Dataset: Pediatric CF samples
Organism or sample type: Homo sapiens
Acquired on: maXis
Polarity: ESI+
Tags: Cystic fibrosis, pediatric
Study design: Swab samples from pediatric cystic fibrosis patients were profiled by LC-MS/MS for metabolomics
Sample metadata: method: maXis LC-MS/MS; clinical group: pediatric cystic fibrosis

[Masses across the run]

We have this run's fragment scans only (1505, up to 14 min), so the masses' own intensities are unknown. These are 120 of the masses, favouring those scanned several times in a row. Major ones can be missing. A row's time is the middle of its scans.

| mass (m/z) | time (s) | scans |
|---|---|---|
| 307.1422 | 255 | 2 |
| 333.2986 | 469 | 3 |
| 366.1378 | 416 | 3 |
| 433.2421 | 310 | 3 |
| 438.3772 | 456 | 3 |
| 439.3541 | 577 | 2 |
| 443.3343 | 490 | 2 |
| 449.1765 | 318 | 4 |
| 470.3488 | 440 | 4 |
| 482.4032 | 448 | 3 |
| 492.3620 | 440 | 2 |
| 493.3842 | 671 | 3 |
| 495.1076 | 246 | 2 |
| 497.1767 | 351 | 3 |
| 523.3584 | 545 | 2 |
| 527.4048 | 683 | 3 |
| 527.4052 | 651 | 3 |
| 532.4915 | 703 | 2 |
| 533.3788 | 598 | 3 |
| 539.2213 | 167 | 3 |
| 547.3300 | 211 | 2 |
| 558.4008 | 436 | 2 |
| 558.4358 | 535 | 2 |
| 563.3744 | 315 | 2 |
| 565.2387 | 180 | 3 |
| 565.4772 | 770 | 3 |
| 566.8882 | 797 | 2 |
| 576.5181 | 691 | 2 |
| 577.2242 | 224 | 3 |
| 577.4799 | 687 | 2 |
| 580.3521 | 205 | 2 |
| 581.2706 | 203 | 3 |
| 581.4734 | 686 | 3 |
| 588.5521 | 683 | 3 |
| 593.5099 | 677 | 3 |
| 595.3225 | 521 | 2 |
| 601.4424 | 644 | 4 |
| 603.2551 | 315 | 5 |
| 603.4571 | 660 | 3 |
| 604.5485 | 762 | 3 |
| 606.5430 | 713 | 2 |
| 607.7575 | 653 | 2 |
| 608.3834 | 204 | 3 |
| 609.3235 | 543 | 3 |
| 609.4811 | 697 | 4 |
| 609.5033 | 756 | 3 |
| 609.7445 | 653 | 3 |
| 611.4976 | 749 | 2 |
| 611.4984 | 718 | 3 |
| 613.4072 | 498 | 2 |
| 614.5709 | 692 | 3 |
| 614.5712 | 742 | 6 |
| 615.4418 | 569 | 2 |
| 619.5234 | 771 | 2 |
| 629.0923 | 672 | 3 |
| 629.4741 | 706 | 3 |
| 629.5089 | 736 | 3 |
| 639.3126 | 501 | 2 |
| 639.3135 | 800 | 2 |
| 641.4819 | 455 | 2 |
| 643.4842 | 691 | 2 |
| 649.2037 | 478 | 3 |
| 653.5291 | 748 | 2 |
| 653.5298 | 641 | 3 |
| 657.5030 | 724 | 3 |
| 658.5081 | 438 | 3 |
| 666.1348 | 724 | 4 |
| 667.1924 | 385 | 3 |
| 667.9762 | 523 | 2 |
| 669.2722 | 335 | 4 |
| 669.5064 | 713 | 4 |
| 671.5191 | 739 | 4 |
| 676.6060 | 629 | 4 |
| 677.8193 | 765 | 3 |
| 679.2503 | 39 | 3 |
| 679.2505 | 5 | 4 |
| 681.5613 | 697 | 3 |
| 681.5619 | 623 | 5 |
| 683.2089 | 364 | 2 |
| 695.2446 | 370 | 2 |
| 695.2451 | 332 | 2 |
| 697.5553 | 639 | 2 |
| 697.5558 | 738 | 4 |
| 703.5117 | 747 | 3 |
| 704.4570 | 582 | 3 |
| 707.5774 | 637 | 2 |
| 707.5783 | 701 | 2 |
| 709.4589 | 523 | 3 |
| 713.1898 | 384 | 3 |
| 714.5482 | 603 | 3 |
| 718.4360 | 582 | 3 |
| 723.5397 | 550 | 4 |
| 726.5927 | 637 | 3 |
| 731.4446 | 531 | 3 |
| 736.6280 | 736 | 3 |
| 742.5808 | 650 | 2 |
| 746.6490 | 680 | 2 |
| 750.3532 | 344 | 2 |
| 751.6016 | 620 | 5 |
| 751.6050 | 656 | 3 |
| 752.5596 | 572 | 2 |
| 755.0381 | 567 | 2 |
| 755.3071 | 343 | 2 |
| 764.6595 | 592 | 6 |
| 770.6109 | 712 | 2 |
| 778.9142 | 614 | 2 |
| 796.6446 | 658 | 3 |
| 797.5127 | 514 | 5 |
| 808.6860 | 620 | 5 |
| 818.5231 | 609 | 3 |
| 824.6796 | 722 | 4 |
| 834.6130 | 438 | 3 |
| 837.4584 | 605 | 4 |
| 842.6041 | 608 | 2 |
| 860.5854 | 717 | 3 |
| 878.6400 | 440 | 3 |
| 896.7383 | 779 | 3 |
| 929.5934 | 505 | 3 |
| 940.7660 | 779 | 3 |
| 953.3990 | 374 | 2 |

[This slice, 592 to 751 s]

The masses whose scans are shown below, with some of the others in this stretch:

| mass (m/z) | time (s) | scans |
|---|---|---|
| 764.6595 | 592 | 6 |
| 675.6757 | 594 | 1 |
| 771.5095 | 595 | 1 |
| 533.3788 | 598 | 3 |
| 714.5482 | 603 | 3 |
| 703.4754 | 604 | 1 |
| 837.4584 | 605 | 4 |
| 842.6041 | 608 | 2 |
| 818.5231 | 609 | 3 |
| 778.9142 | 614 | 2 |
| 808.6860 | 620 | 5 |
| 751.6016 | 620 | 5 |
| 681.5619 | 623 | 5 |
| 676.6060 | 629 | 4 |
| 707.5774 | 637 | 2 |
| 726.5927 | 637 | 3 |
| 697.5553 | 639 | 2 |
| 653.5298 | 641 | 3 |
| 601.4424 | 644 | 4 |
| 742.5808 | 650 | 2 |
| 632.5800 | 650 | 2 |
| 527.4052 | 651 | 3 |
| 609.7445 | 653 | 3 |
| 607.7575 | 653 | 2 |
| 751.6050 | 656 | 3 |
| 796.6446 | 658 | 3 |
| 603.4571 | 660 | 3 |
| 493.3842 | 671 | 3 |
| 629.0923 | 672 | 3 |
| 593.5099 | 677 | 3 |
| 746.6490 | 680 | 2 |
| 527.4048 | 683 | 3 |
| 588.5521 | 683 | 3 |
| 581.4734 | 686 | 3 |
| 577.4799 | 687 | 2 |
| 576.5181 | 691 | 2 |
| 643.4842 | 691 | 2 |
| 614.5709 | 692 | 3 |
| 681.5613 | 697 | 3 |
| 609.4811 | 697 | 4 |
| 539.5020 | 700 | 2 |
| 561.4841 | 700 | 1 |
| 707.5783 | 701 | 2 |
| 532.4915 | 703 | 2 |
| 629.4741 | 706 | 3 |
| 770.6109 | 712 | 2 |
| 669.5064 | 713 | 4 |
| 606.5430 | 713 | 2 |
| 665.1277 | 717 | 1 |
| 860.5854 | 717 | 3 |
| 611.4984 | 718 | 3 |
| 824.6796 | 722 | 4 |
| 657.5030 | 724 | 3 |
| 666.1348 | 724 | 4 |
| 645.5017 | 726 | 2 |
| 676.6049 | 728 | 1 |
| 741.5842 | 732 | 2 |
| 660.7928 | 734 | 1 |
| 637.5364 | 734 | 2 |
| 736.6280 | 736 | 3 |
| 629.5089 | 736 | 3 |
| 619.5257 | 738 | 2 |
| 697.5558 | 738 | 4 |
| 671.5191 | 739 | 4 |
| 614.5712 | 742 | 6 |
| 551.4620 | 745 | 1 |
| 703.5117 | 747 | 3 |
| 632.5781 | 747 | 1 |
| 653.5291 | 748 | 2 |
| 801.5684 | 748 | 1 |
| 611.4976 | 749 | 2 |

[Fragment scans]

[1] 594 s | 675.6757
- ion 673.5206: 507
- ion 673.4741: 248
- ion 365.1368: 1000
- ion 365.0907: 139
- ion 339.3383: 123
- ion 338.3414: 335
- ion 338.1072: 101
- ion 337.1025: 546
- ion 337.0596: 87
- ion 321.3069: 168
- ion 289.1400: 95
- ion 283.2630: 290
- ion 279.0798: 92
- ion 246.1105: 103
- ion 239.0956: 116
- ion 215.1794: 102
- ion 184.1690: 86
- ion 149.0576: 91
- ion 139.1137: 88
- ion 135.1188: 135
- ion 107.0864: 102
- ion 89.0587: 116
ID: Ion formula C44H87N2O2+; adduct and structure open. This scan alone may not settle the call.

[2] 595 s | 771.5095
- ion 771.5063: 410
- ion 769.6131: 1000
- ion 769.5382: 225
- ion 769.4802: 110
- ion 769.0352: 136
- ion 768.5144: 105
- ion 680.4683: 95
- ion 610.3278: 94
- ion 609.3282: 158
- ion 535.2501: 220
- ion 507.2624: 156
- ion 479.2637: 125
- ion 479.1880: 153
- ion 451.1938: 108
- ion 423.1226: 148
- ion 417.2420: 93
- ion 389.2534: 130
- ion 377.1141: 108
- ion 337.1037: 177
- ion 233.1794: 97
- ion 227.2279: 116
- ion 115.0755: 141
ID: Fragments with one fitting formula: 115.0755 C6H11O2+. No formula scored well. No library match.

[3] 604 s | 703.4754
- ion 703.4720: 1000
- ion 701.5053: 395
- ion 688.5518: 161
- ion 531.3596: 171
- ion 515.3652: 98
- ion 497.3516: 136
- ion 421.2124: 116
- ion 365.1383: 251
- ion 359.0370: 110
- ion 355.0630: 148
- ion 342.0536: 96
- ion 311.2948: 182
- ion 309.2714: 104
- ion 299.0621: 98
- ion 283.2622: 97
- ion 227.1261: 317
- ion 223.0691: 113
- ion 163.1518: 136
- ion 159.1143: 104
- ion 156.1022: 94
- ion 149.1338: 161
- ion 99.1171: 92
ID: Fragments with one fitting formula: 156.1022 C8H14NO2+, 99.1171 C7H15+. No formula scored well. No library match.

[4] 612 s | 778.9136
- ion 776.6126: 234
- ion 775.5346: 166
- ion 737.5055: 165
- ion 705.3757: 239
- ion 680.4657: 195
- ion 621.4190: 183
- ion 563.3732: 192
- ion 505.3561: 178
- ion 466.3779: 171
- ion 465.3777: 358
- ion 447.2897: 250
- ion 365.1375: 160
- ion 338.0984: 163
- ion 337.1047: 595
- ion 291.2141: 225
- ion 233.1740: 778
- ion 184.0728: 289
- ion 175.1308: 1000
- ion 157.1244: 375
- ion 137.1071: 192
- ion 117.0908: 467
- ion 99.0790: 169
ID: Fragments with one fitting formula: 137.1071 C8H13N2+, 117.0908 C6H13O2+. No formula scored well. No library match.

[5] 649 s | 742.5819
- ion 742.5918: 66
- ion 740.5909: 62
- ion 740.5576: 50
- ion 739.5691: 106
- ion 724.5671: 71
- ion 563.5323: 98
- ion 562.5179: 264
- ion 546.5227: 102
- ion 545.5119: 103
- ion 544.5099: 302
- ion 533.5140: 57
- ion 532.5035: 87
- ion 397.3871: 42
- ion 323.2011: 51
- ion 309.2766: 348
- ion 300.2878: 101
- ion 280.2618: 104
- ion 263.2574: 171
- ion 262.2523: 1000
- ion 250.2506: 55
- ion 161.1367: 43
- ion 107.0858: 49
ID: Likely formula C42H79NO9 ([M+H]+, ion C42H80NO9+). Likely class: Sphingolipids.
Assigned peaks:
107.0858: C8H11+
262.2523: C18H32N+
280.2618: C18H34NO+
300.2878: C18H38NO2+
309.2766: C20H37O2+
323.2011: C22H27O2+
544.5099: C36H66NO2+ (C6H14O7 lost)
546.5227: C36H68NO2+ (C6H12O7 lost)
562.5179: C36H68NO3+ (C6H12O6 lost)
724.5671: C42H78NO8+ (H2O lost)

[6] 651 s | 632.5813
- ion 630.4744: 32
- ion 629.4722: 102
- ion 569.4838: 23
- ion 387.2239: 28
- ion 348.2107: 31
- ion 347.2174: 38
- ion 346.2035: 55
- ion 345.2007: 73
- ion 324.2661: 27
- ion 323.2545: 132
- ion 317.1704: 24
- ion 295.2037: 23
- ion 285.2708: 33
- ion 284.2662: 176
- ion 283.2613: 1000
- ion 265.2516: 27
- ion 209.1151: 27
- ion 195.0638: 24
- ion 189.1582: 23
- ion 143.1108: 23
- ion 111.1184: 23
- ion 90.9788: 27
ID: Likely formula C37H74O6 ([M+NH4]+, ion C37H78NO6+). Likely class: Fatty Acyls.
Assigned peaks:
283.2613: C18H35O2+
Structure candidates for C37H74O6 [M+NH4]+, most likely first:
CCCCCCCCCCCCCCCC(=O)OCCOCCOCCOCCOCCCCCCCCCCCCC 0.50
none of these 0.50

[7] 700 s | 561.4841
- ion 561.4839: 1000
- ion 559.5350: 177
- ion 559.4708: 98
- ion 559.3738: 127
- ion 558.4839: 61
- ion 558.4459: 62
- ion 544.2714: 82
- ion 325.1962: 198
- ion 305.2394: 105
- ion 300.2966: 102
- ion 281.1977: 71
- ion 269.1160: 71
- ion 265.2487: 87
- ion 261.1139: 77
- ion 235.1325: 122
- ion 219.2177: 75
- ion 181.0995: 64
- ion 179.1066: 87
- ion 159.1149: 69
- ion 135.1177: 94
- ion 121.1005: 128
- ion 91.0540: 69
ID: Ion formula C34H66NaO4+; adduct and structure open. Another ion of the same compound would help confirm this.

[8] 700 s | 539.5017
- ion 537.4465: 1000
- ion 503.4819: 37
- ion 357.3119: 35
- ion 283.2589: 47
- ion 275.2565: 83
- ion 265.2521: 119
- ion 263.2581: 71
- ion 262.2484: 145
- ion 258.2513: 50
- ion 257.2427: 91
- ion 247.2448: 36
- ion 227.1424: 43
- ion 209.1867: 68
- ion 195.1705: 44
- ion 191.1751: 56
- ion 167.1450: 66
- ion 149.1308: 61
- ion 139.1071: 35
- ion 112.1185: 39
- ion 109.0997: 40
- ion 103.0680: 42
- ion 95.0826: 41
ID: Ion formula probably C34H67O4+. Some main peaks are unassigned, so the spectrum may be mixed.

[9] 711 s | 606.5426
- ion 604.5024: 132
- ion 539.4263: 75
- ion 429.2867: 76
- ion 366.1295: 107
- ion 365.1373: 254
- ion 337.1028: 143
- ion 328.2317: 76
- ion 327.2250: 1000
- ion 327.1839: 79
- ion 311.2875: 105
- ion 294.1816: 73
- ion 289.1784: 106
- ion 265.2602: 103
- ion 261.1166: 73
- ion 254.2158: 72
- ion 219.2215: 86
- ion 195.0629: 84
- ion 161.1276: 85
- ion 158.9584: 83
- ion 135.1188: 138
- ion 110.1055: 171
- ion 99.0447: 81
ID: Ion formula probably C38H72NO4+. This scan alone may not settle the call. Some main peaks are unassigned, so the spectrum may be mixed.

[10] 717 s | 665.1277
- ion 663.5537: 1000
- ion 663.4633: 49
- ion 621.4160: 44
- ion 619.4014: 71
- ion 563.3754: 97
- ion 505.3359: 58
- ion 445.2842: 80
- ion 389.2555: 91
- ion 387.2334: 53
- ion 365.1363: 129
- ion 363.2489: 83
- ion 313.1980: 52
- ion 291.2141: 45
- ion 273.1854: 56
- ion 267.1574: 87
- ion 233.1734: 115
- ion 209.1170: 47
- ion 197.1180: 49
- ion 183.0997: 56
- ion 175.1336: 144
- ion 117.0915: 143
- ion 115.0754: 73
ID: Fragments with one fitting formula: 117.0915 C6H13O2+, 115.0754 C6H11O2+. No formula scored well. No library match.

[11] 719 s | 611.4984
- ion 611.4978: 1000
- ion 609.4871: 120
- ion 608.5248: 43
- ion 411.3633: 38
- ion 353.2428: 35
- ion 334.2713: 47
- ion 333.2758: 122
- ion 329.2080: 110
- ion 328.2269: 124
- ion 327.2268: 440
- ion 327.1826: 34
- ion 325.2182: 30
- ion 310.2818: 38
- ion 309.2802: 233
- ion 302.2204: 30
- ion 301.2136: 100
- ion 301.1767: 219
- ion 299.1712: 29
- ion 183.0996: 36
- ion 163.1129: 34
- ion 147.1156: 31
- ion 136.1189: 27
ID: Ion formula probably C38H68NaO4+.
Assigned peaks:
147.1156: C11H15+
183.0996: C8H16NaO3+
301.1767: C17H26NaO3+
301.2136: C18H30NaO2+
327.2268: C20H32NaO2+
329.2080: C19H30NaO3+
333.2758: C20H38NaO2+
353.2428: C22H34NaO2+
611.4978: precursor

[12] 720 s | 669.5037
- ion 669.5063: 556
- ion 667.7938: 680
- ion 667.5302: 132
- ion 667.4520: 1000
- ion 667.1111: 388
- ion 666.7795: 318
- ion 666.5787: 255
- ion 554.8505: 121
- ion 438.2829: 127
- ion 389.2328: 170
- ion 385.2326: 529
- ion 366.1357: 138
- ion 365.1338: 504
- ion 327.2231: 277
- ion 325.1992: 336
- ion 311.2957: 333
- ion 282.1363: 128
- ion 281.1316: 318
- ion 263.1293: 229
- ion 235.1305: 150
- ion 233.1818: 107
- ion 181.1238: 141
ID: Ion formula probably C42H69O6+. This scan alone may not settle the call. Some main peaks are unassigned, so the spectrum may be mixed.

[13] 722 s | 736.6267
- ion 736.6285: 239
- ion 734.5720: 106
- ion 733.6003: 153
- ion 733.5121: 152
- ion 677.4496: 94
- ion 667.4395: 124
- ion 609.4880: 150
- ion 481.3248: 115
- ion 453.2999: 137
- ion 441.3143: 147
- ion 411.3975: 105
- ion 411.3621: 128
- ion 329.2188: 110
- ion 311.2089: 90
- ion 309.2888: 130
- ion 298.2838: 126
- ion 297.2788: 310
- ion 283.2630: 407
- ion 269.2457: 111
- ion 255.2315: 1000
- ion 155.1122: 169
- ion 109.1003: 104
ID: Fragments with one fitting formula: 109.1003 C8H13+. No formula scored well. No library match.

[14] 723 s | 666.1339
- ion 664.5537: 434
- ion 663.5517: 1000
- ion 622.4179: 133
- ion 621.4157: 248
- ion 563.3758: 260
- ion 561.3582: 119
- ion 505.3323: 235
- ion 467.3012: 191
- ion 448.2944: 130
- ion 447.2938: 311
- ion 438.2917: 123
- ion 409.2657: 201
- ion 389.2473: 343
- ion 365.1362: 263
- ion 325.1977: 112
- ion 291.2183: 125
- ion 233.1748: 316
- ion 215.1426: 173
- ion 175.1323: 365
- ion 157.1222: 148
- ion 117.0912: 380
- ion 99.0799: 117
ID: Fragments with one fitting formula: 157.1222 C9H17O2+, 117.0912 C6H13O2+. No formula scored well. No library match.

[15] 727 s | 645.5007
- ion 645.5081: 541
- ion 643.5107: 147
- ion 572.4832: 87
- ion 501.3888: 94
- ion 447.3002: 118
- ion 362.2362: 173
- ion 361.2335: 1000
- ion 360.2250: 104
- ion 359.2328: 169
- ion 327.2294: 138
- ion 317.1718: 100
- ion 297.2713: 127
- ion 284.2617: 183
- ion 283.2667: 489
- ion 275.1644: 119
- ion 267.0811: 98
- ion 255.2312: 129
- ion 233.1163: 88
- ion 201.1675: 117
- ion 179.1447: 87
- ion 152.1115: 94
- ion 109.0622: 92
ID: No formula scored well. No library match.

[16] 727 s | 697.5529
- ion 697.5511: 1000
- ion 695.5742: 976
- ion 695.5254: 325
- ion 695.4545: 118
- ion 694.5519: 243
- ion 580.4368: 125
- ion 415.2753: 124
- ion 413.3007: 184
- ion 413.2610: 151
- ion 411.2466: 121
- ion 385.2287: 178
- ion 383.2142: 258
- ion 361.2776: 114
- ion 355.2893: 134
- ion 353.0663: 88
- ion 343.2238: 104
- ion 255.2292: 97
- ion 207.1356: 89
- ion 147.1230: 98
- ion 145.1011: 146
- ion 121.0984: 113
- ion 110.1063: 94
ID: Fragments with one fitting formula: 147.1230 C5H15N4O+, 145.1011 C11H13+. No formula scored well. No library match.

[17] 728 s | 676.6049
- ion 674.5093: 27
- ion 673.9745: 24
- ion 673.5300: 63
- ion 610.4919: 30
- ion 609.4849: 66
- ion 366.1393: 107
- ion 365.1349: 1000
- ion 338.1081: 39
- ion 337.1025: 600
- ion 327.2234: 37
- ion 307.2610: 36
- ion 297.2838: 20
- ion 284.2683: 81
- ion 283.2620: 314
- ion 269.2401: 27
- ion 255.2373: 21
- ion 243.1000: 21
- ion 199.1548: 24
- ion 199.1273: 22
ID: Ion formula probably C39H82NO7+.

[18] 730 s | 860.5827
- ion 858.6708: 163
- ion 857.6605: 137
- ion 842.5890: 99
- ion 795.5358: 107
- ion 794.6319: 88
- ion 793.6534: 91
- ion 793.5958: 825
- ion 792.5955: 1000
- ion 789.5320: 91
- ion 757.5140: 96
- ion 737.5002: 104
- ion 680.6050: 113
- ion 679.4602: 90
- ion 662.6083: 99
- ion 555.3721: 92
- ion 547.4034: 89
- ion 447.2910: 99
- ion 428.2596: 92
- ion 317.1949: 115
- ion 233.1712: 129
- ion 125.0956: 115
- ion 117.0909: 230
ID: Fragments with one fitting formula: 117.0909 C6H13O2+. No formula scored well. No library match.

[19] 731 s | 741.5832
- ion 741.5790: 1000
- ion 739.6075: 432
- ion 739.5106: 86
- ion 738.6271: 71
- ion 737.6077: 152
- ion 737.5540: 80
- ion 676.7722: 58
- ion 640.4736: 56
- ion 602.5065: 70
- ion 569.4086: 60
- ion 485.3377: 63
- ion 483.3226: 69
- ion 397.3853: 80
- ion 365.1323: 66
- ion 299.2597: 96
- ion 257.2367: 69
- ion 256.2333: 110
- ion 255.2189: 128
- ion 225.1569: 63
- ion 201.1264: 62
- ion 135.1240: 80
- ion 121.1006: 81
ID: Fragments with one fitting formula: 121.1006 C9H13+. No formula scored well. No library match.

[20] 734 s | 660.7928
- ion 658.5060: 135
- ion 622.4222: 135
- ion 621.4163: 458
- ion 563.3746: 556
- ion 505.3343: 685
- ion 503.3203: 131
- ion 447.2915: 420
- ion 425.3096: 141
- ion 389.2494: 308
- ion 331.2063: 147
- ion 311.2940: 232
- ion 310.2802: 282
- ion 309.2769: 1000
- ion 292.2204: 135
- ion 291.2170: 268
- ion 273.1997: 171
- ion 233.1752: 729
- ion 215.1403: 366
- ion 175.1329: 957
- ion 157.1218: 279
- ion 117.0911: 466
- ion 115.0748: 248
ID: Fragments with one fitting formula: 157.1218 C9H17O2+, 117.0911 C6H13O2+. No formula scored well. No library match.

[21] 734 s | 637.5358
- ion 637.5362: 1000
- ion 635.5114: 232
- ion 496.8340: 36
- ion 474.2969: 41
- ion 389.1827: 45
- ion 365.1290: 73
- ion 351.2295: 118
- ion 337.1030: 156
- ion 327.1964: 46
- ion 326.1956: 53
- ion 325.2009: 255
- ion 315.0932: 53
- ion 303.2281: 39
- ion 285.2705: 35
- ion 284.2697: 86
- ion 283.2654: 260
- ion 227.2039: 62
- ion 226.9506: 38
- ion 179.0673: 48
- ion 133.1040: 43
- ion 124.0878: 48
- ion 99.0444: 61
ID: Ion formula probably C39H73O6+. This scan alone may not settle the call.

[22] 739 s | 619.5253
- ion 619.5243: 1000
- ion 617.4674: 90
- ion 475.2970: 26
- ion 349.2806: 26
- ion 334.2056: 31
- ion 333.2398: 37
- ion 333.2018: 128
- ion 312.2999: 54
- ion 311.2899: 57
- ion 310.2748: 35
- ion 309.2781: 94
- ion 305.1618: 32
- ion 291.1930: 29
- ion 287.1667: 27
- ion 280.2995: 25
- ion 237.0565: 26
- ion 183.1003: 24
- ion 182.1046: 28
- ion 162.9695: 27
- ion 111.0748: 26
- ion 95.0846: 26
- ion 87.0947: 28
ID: Ion formula probably C39H71O5+. This scan alone may not settle the call.

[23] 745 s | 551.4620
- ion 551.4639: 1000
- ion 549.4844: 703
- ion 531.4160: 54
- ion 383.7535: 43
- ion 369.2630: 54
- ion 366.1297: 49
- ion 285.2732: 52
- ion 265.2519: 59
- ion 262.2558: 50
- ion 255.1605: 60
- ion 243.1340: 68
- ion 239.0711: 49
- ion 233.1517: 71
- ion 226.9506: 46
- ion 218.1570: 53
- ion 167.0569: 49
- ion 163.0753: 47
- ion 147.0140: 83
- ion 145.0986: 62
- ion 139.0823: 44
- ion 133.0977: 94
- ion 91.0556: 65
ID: Ion formula probably C32H64NaO5+. Another ion of the same compound would help confirm this.

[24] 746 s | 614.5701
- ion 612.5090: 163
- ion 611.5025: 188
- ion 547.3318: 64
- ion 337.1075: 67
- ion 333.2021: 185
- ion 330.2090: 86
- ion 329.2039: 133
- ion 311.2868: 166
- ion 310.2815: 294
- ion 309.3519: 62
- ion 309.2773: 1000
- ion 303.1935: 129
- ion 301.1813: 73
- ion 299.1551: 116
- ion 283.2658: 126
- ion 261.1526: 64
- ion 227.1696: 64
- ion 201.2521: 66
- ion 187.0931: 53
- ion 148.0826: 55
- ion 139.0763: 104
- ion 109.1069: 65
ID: Ion formula probably C37H76NO5+.

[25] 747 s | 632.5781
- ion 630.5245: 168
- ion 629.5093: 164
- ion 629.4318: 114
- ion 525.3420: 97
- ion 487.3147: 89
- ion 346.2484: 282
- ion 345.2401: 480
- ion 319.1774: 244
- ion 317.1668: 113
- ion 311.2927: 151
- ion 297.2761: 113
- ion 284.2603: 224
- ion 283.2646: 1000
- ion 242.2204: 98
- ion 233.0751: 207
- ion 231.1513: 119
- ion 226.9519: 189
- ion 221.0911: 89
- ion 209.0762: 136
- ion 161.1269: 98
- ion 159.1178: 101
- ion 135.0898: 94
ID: Ion formula C37H78NO6+; adduct and structure open. This scan alone may not settle the call.

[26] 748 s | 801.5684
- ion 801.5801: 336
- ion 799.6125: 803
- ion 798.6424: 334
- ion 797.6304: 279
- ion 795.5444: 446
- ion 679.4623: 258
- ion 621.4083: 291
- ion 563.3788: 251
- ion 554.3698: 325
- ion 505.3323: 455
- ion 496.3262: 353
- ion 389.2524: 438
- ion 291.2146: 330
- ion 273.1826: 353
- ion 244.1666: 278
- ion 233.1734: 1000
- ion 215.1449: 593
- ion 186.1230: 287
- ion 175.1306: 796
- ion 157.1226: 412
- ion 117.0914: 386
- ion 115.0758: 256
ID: Fragments with one fitting formula: 157.1226 C9H17O2+, 117.0914 C6H13O2+, 115.0758 C6H11O2+. No formula scored well. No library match.

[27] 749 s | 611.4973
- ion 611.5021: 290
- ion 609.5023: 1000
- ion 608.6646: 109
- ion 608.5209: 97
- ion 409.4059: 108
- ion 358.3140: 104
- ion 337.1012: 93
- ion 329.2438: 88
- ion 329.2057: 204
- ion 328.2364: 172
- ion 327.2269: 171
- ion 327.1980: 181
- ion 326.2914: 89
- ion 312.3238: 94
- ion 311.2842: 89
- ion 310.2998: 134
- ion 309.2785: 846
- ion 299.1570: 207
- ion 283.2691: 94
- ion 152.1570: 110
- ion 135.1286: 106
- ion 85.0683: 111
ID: Ion formula probably C38H68NaO4+. This scan alone may not settle the call.

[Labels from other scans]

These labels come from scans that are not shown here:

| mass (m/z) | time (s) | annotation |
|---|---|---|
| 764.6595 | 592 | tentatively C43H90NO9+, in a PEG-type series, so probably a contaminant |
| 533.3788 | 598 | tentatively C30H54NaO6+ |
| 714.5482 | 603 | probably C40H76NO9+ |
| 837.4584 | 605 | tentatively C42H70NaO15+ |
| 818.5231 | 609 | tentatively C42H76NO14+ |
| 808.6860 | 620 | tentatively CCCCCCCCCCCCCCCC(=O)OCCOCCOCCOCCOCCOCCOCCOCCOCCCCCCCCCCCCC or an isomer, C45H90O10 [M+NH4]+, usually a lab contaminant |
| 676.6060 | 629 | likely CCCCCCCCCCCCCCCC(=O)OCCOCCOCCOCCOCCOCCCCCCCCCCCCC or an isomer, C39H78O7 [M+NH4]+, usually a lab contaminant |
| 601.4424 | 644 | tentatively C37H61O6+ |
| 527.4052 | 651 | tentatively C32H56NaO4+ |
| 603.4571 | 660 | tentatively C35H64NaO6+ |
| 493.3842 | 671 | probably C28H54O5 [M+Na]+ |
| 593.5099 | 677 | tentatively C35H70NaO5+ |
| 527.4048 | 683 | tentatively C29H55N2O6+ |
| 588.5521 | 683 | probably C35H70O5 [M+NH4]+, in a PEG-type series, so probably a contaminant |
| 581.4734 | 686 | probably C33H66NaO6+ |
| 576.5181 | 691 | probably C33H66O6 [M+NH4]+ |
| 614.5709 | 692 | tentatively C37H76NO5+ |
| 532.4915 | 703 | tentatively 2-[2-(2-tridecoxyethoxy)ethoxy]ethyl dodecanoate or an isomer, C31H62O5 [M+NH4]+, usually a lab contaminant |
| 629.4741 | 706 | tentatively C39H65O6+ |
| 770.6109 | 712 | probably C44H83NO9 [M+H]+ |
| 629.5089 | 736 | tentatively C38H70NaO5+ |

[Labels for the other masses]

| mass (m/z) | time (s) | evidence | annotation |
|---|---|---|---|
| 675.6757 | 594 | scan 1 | probably C44H87N2O2+ |
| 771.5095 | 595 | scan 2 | unlabelled |
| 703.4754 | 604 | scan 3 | unlabelled |
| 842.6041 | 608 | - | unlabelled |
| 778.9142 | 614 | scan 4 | unlabelled |
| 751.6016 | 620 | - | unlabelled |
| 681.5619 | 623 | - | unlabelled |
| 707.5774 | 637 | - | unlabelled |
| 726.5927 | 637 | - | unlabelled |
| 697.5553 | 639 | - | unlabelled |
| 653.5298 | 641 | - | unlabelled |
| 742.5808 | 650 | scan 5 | probably C42H79NO9 [M+H]+ |
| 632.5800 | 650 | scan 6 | probably C37H74O6 [M+NH4]+, in a PEG-type series, so probably a contaminant |
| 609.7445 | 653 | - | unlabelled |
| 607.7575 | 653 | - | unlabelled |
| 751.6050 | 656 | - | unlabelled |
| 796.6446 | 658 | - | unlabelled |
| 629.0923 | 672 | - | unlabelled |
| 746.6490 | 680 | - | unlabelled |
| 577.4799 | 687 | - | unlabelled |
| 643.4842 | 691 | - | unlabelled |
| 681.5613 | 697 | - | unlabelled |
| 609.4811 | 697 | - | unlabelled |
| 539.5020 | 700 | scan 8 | tentatively C34H67O4+ (the spectrum may be mixed) |
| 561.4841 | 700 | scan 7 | probably C34H66NaO4+ |
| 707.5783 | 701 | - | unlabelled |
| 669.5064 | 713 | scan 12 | tentatively C42H69O6+ (the spectrum may be mixed) |
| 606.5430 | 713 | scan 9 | tentatively C38H72NO4+ (the spectrum may be mixed) |
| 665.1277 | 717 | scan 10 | unlabelled |
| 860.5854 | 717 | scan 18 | unlabelled |
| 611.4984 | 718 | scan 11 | tentatively C38H68NaO4+ |
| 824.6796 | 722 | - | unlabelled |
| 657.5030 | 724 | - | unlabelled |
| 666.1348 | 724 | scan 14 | unlabelled |
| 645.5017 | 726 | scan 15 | unlabelled |
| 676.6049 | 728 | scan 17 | tentatively C39H82NO7+, in a PEG-type series, so probably a contaminant |
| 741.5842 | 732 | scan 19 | unlabelled |
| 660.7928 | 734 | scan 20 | unlabelled |
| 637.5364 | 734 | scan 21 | tentatively C39H73O6+ |
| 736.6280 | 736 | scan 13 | unlabelled |
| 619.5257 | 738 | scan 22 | tentatively C39H71O5+ |
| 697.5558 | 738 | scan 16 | unlabelled |
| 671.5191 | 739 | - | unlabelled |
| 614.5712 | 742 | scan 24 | tentatively C37H76NO5+ |
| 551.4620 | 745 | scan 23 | tentatively C32H64NaO5+ |
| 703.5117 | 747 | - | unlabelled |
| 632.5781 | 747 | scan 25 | probably C37H78NO6+, in a PEG-type series, so probably a contaminant |
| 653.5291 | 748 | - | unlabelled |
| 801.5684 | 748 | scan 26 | unlabelled |
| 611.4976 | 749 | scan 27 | tentatively C38H68NaO4+ |